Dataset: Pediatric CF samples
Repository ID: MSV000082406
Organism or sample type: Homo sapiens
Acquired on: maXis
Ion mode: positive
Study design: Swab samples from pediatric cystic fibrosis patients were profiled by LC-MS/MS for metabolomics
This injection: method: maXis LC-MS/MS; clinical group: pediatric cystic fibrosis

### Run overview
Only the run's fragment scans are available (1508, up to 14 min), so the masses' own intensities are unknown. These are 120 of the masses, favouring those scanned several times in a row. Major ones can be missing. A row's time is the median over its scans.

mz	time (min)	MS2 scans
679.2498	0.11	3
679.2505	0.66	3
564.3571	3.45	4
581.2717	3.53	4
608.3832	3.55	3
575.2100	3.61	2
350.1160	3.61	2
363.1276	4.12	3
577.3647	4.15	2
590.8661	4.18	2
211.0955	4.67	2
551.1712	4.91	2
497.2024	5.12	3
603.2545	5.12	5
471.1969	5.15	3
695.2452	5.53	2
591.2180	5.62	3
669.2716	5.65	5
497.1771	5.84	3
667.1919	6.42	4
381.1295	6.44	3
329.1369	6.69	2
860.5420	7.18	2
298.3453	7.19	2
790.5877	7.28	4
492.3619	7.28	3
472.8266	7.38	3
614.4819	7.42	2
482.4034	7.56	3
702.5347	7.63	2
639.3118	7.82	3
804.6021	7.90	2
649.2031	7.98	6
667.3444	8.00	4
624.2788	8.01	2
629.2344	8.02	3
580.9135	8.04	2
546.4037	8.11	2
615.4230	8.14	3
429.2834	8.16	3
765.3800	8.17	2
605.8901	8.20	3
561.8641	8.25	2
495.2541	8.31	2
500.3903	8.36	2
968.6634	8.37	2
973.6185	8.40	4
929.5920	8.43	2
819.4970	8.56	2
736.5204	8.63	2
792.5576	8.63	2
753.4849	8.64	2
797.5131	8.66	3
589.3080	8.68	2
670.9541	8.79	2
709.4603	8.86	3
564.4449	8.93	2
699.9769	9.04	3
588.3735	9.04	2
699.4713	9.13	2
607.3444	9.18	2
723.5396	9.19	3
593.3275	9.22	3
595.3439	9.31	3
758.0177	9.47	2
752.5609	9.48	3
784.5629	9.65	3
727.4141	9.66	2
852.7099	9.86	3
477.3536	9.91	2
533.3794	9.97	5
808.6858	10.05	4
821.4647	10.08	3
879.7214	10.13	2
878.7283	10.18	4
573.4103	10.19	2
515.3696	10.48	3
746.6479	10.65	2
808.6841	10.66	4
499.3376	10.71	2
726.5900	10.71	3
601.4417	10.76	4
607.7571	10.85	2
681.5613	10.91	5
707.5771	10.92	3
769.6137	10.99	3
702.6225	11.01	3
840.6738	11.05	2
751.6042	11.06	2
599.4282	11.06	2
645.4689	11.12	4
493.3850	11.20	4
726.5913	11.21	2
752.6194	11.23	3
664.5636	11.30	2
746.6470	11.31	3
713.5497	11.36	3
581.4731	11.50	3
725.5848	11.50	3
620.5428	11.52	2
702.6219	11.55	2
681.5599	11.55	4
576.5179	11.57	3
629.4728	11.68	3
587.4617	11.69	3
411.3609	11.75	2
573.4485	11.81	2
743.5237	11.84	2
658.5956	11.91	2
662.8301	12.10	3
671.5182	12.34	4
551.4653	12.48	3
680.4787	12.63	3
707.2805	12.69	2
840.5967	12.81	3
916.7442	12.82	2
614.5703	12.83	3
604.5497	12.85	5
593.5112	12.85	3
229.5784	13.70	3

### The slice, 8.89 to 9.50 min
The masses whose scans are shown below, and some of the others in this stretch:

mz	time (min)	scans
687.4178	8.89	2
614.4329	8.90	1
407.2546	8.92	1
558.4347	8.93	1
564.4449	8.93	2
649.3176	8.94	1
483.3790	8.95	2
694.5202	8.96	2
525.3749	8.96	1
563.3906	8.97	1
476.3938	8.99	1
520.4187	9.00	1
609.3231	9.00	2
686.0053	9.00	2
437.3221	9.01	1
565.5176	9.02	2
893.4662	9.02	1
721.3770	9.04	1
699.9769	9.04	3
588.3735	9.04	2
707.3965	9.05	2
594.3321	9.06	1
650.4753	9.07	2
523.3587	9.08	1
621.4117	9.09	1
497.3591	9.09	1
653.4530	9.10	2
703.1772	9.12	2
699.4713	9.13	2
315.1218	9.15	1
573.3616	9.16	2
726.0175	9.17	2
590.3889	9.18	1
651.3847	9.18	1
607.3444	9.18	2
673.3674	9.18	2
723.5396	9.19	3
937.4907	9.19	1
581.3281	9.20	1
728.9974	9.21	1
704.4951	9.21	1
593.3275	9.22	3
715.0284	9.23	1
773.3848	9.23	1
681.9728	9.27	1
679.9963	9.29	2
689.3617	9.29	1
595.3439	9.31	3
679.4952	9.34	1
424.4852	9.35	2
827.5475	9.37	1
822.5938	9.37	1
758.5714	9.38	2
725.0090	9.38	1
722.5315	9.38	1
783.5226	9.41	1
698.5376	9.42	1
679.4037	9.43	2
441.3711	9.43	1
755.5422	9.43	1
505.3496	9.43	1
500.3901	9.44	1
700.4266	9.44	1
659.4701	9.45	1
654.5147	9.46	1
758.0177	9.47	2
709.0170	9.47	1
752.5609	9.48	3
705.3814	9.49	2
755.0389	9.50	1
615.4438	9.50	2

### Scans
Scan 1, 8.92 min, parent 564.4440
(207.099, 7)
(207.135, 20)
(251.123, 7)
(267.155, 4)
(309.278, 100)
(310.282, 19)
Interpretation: [M+NH4]+ of C30H58O8; a weak lead is CCCCCCCCC=CCCCCCCCC(=O)OCCOCCOCCOCCOCCOCCO or something close to it.
Peak assignments:
309.278 = C20H37O2+

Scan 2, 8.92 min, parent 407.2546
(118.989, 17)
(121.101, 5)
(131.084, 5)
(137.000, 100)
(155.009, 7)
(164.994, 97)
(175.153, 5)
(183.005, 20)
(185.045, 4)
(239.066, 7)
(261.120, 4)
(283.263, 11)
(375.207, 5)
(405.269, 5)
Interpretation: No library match. Tentative formulas, best first: C20H40O6P+, score 0.56. The first would be C20H39O6P as [M+H]+. Under C20H40O6P+: peaks explained: 283.263 C18H35O2+, 239.066 C8H16O6P+, 183.005 C4H8O6P+, 164.994 C4H6O5P+, 137.000 C3H6O4P+, 121.101 C9H13+, 118.989 C3H4O3P+.

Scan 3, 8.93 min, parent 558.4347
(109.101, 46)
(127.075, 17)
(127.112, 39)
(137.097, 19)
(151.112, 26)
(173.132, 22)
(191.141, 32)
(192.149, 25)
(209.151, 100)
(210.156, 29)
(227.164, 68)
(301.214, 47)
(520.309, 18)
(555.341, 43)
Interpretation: Tentative composition C31H60NO7+. A better scan would help confirm this.

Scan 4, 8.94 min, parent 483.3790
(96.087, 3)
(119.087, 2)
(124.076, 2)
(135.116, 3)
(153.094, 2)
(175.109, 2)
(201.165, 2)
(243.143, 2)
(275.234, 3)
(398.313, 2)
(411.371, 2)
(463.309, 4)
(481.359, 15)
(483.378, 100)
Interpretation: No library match. Formula: undetermined. Fragments with one fitting formula: 135.116 C10H15+, 124.076 C7H10NO+.

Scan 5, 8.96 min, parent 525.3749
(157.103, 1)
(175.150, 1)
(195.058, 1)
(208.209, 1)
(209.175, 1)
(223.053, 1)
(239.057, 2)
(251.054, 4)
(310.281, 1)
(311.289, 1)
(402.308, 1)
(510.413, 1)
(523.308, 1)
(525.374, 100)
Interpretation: Tentative composition C28H54NaO7+. This ion alone may not settle the call.

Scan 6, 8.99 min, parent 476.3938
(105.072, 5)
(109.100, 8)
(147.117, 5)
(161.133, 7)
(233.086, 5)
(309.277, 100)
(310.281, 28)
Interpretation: C26H54NO6+; most likely C26H50O6 as [M+NH4]+. No structure assigned. Much of the strong signal is not assigned to this ion.

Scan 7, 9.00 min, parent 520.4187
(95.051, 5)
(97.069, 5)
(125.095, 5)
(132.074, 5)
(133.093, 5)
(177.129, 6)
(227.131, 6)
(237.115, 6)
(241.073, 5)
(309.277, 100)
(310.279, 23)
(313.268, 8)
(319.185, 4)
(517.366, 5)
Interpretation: The ion is C28H58NO7+. A better scan would help confirm this. Much of the strong signal is not assigned to this ion.

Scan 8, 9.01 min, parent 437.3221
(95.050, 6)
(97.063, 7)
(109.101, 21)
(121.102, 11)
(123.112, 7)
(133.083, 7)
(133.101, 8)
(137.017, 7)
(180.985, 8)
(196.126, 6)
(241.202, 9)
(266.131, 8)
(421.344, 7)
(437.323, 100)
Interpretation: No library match. Formula: undetermined. Fragments with one fitting formula: 133.101 C10H13+, 109.101 C8H13+, 95.050 C6H7O+.

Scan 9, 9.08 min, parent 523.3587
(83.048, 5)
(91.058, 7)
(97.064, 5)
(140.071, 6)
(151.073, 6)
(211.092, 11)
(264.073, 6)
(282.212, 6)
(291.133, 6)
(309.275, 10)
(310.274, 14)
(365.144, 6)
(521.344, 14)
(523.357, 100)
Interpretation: Tentative composition C28H52NaO7+. A better scan would help confirm this.

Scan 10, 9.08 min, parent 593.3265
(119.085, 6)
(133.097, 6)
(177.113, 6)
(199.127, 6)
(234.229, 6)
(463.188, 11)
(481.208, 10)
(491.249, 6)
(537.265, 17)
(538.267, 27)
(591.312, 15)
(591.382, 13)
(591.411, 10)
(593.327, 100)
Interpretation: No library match. Formula: undetermined. Neutral losses: C4H8 to 537.265. Fragments with one fitting formula: 133.097 C5H13N2O2+, 119.085 C9H11+.

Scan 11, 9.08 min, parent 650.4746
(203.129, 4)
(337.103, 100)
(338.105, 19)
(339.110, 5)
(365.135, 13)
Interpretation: Tentative composition C34H69NO8P+. A better scan would help confirm this.
Peak assignments:
337.103 = C13H22O8P+

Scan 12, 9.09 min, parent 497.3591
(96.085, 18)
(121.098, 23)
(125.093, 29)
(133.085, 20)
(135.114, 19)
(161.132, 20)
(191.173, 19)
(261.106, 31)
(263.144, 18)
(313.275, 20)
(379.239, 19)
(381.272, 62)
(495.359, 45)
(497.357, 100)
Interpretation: Tentative composition C30H50NaO4+. A better scan would help confirm this. Much of the strong signal is not assigned to this ion.

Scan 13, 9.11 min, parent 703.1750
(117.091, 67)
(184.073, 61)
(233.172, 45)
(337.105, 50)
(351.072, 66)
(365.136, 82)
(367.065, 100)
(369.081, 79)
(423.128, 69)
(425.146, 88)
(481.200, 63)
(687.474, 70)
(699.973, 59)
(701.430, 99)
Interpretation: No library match. Formula: undetermined. Fragments with one fitting formula: 117.091 C6H13O2+.

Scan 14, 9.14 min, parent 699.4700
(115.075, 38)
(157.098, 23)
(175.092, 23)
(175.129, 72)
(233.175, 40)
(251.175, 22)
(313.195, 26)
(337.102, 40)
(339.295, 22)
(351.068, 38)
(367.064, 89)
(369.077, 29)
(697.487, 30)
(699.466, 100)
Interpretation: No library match. Formula: undetermined. Fragments with one fitting formula: 115.075 C6H11O2+.

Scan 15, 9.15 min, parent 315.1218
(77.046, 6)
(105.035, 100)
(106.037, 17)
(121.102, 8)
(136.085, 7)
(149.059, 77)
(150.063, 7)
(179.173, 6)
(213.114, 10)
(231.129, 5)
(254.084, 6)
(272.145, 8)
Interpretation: The ion is C18H19O5+. A better scan would help confirm this.

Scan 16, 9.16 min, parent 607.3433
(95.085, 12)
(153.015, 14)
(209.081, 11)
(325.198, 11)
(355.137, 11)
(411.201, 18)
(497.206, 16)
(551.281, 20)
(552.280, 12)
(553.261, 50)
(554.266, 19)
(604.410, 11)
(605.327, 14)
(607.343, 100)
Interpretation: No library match. Formula: undetermined. Neutral losses: C4H8 to 551.281. Fragments with one fitting formula: 95.085 C7H11+.

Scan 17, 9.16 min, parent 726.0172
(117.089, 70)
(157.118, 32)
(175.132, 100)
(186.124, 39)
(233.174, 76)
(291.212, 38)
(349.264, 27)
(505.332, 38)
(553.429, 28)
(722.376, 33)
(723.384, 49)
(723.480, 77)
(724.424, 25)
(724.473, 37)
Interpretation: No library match. Formula: undetermined.

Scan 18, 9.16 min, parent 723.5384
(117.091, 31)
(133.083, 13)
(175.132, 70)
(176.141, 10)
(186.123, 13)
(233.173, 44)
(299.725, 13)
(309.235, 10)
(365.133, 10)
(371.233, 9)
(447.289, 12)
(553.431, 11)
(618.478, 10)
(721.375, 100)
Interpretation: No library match. Formula: undetermined. Fragments with one fitting formula: 117.091 C6H13O2+.

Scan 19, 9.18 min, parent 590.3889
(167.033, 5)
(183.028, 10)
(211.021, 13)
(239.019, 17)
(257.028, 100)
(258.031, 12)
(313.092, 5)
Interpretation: Tentative composition C30H56NO10+.
Peak assignments:
167.033 = C8H7O4+
183.028 = C8H7O5+
239.019 = C10H7O7+
257.028 = C10H9O8+
313.092 = C14H17O8+

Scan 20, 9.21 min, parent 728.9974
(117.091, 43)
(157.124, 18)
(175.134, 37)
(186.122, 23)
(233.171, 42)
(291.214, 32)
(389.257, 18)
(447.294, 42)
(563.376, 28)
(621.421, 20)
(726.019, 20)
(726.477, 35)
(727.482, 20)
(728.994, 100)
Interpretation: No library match. Formula: undetermined. Fragments with one fitting formula: 117.091 C6H13O2+.

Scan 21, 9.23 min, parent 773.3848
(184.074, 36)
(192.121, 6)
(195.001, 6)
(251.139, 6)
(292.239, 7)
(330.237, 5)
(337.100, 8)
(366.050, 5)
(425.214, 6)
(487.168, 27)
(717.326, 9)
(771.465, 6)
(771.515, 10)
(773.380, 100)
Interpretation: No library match. Formula: undetermined.

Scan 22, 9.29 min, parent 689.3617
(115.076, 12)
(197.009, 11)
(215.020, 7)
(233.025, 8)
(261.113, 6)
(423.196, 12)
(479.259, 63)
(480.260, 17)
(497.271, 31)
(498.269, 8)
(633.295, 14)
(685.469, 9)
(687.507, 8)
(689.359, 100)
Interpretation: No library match. Formula: undetermined. Fragments with one fitting formula: 115.076 C6H11O2+.

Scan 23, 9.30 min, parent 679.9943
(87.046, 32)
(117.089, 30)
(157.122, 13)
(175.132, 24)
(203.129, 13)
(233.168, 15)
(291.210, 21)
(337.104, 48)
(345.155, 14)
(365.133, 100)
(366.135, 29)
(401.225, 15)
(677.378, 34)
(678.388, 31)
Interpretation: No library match. Formula: undetermined. Fragments with one fitting formula: 157.122 C9H17O2+.

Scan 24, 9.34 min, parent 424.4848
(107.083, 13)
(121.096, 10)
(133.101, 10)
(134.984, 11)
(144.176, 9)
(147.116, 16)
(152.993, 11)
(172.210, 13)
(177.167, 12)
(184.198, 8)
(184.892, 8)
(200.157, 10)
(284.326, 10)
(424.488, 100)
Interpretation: Tentative composition C29H62N+. A better scan would help confirm this.

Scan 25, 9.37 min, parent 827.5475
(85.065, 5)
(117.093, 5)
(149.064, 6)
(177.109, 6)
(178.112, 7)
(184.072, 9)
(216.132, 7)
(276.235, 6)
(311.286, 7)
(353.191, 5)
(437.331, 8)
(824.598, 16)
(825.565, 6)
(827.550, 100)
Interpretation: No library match. Formula: undetermined. Fragments with one fitting formula: 85.065 C5H9O+.

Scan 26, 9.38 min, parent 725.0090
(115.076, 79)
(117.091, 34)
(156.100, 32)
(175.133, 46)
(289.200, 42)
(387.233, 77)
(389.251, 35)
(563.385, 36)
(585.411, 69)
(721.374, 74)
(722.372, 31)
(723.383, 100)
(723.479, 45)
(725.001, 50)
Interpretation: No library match. Formula: undetermined. Fragments with one fitting formula: 117.091 C6H13O2+, 115.076 C6H11O2+.

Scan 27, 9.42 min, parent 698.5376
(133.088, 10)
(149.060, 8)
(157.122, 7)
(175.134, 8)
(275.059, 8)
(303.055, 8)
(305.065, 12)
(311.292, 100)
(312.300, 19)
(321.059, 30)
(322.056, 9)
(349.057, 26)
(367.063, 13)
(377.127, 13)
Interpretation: C36H76NO11+; most likely C36H72O11 as [M+NH4]+. No structure assigned.
Peak assignments:
149.060 = C9H9O2+
157.122 = C9H17O2+
275.059 = C7H15O11+
311.292 = C20H39O2+
Chance of each structure for C36H72O11 [M+NH4]+:
CCCCCCCCCCCCCCCCCC(=O)OCCOCCOCCOCCOCCOCCOCCOCCOCCO: 0.38
other: 0.62

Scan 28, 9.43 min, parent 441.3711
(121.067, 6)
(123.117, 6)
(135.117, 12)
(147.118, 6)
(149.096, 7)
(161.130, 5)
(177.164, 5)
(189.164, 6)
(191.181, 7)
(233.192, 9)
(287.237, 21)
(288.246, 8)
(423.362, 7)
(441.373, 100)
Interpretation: The ion is C30H49O2+.

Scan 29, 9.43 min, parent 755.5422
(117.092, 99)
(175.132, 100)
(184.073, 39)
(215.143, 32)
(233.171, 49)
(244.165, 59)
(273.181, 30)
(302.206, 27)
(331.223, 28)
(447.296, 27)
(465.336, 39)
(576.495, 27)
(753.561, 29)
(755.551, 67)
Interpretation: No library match. Formula: undetermined.

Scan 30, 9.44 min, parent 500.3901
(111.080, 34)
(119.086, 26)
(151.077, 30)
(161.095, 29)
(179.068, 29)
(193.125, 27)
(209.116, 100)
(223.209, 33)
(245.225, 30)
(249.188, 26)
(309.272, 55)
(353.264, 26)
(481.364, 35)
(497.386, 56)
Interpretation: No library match. Formula: undetermined. Fragments with one fitting formula: 119.086 C9H11+, 111.080 C7H11O+.

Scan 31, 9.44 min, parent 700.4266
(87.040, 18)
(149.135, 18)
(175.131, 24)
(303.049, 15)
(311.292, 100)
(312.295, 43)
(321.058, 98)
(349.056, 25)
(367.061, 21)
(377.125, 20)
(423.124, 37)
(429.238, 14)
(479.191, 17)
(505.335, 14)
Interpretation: Tentative composition C36H62NO12+. A better scan would help confirm this.

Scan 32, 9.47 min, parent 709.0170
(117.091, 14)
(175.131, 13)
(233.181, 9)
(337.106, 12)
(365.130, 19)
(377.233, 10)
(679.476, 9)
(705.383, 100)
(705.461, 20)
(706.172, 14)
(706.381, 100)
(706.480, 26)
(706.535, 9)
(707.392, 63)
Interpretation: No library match. Formula: undetermined. Fragments with one fitting formula: 117.091 C6H13O2+.

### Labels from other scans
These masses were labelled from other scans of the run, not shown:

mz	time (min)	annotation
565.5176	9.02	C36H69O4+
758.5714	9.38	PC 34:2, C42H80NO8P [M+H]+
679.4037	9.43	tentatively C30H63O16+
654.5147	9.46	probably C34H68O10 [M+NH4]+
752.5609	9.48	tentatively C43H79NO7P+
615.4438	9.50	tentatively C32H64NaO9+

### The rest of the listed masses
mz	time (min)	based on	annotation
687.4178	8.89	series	likely an ethoxylated polymer, one of a series 44.026 Da apart in neutral mass
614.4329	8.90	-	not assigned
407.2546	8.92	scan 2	not assigned
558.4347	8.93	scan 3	tentatively C31H60NO7+
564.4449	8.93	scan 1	tentatively CCCCCCCCC=CCCCCCCCC(=O)OCCOCCOCCOCCOCCOCCO or an isomer, C30H58O8 [M+NH4]+, usually a lab contaminant
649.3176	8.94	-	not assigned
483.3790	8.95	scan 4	not assigned
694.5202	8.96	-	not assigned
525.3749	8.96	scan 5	tentatively C28H54NaO7+
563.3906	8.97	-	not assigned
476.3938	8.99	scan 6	probably C26H50O6 [M+NH4]+ (the spectrum may be mixed)
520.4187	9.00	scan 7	probably C28H58NO7+ (the spectrum may be mixed)
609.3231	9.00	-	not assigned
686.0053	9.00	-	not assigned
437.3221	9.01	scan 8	not assigned
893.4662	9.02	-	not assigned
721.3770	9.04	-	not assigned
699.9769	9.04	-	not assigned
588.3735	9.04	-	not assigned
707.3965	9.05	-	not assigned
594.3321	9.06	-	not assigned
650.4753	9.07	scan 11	tentatively C34H69NO8P+
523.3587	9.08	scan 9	tentatively C28H52NaO7+
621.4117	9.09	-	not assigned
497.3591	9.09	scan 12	tentatively C30H50NaO4+ (the spectrum may be mixed)
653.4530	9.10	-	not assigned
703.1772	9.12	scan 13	not assigned
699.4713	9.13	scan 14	not assigned
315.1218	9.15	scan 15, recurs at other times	probably C18H19O5+ (perhaps background, or a peak's tail)
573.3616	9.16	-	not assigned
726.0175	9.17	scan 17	not assigned
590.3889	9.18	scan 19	tentatively C30H56NO10+
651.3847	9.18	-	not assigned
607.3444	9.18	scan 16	not assigned
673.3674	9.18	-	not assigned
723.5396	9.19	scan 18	not assigned
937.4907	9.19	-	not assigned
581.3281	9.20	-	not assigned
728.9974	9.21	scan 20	not assigned
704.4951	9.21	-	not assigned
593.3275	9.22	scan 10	not assigned
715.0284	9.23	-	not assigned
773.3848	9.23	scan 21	not assigned
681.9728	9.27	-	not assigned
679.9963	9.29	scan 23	not assigned
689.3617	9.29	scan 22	not assigned
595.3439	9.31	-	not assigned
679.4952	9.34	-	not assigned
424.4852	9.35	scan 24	tentatively C29H62N+
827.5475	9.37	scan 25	not assigned
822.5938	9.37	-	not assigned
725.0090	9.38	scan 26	not assigned
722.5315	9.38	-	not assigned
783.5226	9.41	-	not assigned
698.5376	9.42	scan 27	probably C36H72O11 [M+NH4]+
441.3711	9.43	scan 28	probably C30H49O2+
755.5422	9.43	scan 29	not assigned
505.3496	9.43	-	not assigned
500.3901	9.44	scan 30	not assigned
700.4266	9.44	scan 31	tentatively C36H62NO12+
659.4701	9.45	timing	probably [M+Na]+ of the molecule that gives 654.5147 (C34H68O10)
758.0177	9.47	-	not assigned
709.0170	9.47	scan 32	not assigned
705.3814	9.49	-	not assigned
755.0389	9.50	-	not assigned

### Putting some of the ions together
- At 9.46 min, 2 masses probably come from one molecule, C34H68O10: 654.5147 [M+NH4]+ and 659.4701 [M+Na]+.